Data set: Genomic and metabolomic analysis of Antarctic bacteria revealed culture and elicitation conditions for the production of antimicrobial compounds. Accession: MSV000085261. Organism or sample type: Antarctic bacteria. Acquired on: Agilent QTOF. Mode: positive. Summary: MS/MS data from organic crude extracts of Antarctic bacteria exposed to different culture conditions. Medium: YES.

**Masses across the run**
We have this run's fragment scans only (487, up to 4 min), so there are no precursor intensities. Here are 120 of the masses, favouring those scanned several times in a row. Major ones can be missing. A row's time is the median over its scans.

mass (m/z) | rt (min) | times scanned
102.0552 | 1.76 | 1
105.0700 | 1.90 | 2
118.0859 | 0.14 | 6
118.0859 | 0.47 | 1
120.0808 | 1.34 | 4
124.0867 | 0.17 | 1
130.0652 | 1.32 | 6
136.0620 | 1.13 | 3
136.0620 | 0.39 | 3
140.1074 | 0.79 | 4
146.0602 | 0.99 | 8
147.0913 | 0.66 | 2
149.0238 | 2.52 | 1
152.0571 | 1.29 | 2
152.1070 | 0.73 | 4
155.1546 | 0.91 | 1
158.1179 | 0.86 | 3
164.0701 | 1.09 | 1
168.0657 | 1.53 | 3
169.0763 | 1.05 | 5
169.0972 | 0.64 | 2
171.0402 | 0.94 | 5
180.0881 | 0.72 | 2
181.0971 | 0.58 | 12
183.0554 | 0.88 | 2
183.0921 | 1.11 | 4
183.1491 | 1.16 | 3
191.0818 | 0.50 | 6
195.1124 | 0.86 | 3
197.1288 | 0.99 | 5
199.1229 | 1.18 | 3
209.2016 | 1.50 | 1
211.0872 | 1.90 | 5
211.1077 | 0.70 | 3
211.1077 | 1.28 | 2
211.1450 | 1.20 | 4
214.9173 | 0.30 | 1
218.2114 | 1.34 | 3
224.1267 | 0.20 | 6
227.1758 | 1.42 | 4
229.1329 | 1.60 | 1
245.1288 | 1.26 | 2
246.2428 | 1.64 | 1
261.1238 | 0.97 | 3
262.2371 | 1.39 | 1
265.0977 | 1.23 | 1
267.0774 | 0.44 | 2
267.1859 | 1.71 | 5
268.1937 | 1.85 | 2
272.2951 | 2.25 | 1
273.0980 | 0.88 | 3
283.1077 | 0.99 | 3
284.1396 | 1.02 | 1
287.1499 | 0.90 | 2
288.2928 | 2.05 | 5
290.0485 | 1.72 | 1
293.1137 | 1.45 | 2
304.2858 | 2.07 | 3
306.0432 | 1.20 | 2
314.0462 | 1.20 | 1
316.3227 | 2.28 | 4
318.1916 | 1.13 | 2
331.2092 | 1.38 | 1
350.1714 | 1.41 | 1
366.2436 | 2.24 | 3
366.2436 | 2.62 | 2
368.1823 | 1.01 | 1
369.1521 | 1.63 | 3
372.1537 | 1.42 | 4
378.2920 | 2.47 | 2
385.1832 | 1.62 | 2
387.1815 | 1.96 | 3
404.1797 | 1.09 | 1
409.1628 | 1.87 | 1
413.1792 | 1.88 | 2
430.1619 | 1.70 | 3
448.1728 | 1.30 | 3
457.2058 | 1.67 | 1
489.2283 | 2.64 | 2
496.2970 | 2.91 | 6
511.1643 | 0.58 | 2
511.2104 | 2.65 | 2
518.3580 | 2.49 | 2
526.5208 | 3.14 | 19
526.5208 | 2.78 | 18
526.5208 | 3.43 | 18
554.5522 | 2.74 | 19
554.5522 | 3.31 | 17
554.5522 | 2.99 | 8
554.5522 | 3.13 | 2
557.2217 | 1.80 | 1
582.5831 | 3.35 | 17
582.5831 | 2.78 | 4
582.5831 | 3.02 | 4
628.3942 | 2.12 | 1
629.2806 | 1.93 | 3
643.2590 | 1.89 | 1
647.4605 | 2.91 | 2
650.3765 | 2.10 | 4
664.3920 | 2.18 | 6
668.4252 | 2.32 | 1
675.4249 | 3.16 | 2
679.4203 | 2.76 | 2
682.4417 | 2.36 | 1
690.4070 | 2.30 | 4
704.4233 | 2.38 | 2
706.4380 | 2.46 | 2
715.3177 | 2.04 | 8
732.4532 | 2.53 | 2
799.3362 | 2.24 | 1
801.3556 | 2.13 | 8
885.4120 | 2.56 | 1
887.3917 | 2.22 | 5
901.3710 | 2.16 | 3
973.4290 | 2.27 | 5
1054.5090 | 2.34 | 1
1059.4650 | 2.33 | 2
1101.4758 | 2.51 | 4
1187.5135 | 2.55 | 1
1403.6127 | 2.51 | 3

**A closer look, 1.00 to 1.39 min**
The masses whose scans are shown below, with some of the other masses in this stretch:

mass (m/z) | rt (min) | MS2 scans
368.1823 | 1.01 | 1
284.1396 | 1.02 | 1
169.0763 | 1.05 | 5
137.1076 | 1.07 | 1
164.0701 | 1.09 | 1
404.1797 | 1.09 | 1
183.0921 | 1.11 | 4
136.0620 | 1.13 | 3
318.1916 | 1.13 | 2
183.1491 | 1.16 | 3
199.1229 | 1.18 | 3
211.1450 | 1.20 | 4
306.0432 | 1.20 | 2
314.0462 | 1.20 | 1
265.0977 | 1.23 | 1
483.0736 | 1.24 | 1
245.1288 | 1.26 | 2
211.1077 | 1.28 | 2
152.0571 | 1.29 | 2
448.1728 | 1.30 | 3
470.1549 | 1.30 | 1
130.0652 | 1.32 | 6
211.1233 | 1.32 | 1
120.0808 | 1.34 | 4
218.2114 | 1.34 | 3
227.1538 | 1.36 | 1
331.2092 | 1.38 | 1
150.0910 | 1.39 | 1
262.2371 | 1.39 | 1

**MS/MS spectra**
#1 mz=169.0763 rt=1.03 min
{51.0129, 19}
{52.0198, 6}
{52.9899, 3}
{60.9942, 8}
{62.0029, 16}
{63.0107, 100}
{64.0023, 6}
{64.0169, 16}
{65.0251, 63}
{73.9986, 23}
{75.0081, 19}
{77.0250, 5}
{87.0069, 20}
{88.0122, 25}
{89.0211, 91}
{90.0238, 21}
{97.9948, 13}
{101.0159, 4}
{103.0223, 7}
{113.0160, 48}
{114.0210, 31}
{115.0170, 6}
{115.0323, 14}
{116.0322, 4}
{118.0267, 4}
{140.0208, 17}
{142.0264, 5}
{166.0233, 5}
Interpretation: Ion formula C11H9N2+; adduct and structure open. This scan alone may not settle the call. Much of the strong signal is not assigned to this ion.

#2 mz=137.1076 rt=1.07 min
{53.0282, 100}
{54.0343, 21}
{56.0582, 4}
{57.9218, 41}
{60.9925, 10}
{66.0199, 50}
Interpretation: Ion formula probably C8H13N2+. This scan alone may not settle the call. Much of the strong signal is not assigned to this ion.

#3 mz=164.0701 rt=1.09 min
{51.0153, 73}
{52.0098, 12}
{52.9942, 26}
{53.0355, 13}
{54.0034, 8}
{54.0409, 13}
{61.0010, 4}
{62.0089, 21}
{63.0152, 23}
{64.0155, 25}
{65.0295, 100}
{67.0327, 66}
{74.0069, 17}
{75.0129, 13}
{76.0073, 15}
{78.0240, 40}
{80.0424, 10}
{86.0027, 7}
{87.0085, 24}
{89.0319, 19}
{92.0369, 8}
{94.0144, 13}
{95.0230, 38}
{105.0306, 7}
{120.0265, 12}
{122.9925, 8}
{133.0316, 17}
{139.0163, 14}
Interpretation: Ion formula probably C9H10NO2+. This scan alone may not settle the call. Much of the strong signal is not assigned to this ion.

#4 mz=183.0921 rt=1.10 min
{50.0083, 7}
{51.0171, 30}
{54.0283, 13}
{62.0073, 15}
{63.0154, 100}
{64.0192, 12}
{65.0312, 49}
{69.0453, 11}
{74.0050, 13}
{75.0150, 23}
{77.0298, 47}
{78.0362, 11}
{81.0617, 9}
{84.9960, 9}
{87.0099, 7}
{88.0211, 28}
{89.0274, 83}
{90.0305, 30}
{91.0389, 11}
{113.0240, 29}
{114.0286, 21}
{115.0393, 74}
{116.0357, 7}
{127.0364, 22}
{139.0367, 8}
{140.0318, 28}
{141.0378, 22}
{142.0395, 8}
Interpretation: Ion formula probably C12H11N2+. This scan alone may not settle the call. Much of the strong signal is not assigned to this ion.

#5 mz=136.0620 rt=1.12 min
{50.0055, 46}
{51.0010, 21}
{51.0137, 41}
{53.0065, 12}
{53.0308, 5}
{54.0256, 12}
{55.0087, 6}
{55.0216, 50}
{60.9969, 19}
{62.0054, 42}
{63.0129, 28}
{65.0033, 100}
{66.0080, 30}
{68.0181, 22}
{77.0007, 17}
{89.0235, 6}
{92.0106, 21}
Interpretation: Ion formula probably C5H6N5+. This scan alone may not settle the call. Much of the strong signal is not assigned to this ion.

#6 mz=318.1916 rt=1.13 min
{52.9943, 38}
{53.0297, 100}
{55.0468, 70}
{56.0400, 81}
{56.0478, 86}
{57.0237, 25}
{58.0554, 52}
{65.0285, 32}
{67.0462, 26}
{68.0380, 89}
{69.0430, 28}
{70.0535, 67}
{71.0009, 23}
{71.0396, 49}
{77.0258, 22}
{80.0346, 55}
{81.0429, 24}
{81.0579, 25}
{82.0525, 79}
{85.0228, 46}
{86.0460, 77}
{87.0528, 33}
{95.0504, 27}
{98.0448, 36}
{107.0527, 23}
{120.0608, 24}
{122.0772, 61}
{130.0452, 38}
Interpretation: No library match. No formula scored well. By mass alone: 95.0504 C6H7O+, 56.0478 C3H6N+.

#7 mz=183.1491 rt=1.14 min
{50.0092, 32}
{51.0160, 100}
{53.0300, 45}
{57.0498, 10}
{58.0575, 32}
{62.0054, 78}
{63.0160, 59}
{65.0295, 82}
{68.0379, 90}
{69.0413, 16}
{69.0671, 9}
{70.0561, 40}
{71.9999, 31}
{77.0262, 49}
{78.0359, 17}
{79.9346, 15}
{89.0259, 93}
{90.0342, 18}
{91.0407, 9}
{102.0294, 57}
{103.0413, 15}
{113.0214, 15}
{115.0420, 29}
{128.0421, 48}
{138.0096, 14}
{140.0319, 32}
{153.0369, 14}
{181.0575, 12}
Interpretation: Ion formula probably C10H19N2O+. This scan alone may not settle the call. Much of the strong signal is not assigned to this ion.

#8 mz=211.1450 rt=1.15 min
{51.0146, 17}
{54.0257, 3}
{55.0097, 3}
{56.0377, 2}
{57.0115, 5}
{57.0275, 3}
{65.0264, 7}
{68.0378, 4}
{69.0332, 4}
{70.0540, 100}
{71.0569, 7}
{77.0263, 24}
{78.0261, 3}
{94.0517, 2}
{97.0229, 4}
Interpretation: Ion formula probably C11H19N2O2+. This scan alone may not settle the call.

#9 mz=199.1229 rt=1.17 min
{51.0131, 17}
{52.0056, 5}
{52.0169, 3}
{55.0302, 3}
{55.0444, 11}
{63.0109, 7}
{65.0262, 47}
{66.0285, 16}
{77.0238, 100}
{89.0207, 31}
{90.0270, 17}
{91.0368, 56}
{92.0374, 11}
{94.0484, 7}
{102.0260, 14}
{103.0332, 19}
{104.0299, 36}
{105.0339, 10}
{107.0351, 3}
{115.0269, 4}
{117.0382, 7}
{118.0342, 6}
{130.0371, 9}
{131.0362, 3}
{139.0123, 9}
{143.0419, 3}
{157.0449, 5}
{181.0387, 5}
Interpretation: Ion formula C13H15N2+; adduct and structure open. This scan alone may not settle the call. Much of the strong signal is not assigned to this ion.

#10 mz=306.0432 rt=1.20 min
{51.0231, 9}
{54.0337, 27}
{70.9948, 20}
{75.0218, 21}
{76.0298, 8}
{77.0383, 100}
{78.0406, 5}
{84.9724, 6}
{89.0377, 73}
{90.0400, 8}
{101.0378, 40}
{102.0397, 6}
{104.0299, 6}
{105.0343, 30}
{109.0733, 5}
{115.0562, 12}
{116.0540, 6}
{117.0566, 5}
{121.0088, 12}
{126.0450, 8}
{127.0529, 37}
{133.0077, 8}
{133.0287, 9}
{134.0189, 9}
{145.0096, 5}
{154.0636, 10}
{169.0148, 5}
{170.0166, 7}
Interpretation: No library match. Formula candidates: C14H12NO5S+ 0.37. By mass alone: 54.0337 C3H4N+, 51.0231 C4H3+.

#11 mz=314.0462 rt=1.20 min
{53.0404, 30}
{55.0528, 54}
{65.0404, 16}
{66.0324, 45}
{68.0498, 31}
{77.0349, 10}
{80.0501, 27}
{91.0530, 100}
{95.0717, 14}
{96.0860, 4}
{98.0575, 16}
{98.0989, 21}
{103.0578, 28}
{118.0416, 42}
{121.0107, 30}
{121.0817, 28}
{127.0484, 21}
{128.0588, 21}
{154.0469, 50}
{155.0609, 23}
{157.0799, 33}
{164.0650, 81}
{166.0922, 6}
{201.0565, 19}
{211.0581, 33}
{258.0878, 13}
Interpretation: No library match. No formula scored well. By mass alone: 80.0501 C5H6N+, 68.0498 C4H6N+, 55.0528 C4H7+.

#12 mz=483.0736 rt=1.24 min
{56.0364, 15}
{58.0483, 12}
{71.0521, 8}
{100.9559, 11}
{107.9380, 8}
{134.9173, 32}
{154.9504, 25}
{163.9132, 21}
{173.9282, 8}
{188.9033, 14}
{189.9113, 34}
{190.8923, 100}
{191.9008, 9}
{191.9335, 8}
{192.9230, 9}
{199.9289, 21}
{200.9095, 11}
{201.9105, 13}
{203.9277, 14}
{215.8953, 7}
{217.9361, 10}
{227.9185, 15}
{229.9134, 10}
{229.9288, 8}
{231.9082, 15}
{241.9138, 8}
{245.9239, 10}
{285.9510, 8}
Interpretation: Reads as inorganic or metal-containing ion. This scan alone may not settle the call.

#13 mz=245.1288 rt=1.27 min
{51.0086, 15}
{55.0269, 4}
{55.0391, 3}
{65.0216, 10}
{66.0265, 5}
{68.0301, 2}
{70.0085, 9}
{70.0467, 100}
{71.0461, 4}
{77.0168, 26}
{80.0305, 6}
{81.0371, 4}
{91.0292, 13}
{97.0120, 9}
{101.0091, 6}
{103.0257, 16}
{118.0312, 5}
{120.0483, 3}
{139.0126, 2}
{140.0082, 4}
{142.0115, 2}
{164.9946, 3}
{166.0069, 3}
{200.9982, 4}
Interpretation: Ion formula probably C14H17N2O2+. This scan alone may not settle the call. Much of the strong signal is not assigned to this ion.

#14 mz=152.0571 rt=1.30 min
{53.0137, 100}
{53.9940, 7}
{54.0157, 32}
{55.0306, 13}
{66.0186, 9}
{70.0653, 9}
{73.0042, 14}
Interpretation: Ion formula C5H6N5O+; adduct and structure open. This scan alone may not settle the call.
Assigned peaks:
53.0137 C2HN2+ loss of C3H5N3O

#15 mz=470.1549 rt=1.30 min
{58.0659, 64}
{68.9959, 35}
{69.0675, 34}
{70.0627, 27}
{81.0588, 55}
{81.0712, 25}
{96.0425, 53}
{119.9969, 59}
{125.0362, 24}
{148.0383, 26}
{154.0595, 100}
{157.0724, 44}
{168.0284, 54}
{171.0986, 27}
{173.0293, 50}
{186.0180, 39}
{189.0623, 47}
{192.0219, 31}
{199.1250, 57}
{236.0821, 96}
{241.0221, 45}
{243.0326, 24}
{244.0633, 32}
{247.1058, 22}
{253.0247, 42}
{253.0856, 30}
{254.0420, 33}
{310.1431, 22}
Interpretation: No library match. No formula scored well. By mass alone: 81.0712 C6H9+, 58.0659 C3H8N+.

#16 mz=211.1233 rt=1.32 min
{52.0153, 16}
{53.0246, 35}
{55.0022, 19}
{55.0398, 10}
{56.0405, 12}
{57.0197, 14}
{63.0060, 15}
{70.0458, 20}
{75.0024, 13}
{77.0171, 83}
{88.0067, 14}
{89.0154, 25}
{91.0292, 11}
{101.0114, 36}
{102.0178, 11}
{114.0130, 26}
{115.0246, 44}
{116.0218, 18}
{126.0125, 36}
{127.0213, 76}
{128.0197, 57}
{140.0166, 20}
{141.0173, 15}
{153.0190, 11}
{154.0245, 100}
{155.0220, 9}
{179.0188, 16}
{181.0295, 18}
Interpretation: Ion formula probably C14H15N2+. This scan alone may not settle the call. Much of the strong signal is not assigned to this ion.

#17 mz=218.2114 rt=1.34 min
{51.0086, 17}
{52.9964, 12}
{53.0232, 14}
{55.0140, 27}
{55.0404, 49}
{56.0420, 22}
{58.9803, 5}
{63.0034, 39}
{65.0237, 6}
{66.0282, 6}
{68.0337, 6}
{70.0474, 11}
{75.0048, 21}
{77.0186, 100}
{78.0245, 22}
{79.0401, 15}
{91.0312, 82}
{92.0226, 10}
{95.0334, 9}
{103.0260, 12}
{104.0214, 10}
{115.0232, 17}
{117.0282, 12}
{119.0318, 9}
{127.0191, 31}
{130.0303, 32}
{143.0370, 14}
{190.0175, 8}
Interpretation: Ion formula probably C12H28NO2+. This scan alone may not settle the call. Much of the strong signal is not assigned to this ion.

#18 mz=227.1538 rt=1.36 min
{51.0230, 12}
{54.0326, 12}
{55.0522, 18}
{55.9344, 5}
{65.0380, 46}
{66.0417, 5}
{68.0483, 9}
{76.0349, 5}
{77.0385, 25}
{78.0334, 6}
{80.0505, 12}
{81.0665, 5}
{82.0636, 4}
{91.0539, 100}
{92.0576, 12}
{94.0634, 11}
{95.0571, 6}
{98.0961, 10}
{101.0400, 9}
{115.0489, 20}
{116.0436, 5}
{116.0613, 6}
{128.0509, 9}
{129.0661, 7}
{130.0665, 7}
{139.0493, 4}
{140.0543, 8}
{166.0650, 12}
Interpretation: Ion C15H19N2+, likely [M+H]+ of C15H18N2; structure open.
Assigned peaks:
98.0961 C6H12N+ loss of C9H7N
94.0634 C6H8N+ loss of C9H11N
91.0539 C7H7+ loss of C8H12N2
82.0636 C5H8N+ loss of C10H11N
80.0505 C5H6N+ loss of C10H13N
78.0334 C5H4N+ loss of C10H15N
77.0385 C6H5+ loss of C9H14N2
68.0483 C4H6N+ loss of C11H13N
65.0380 C5H5+ loss of C10H14N2
54.0326 C3H4N+ loss of C12H15N
51.0230 C4H3+ loss of C11H16N2
Possible structures for C15H18N2 [M+H]+ (probability):
4,4'-Methylenebis(2-methylaniline), Cc1cc(Cc2ccc(N)c(C)c2)ccc1N 18%
other 82%

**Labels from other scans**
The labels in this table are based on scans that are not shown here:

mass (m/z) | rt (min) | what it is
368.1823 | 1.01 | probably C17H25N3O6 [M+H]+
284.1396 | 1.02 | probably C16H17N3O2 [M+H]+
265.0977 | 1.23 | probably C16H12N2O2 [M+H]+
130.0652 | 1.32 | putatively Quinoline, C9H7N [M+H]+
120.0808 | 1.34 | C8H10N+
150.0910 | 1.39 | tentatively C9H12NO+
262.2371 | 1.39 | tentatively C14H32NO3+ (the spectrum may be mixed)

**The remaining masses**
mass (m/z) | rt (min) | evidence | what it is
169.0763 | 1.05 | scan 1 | probably C11H9N2+ (the spectrum may be mixed)
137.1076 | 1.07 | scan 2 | tentatively C8H13N2+ (the spectrum may be mixed)
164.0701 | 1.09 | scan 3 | tentatively C9H10NO2+ (the spectrum may be mixed)
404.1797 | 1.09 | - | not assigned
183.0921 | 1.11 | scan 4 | tentatively C12H11N2+ (the spectrum may be mixed)
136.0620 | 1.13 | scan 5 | tentatively C5H6N5+ (the spectrum may be mixed)
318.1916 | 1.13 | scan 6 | not assigned
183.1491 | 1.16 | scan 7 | tentatively C10H19N2O+ (the spectrum may be mixed)
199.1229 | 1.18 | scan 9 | probably C13H15N2+ (the spectrum may be mixed)
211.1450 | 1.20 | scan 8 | tentatively C11H19N2O2+
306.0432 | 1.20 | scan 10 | not assigned
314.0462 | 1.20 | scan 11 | not assigned
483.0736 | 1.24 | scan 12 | probably an inorganic or metal-containing ion
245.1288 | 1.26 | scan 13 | tentatively C14H17N2O2+ (the spectrum may be mixed)
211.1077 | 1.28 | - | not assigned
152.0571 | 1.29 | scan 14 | probably C5H6N5O+
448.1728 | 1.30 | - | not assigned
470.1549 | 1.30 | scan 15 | not assigned
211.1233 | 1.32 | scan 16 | tentatively C14H15N2+ (the spectrum may be mixed)
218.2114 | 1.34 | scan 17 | tentatively C12H28NO2+ (the spectrum may be mixed)
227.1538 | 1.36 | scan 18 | probably C15H18N2 [M+H]+
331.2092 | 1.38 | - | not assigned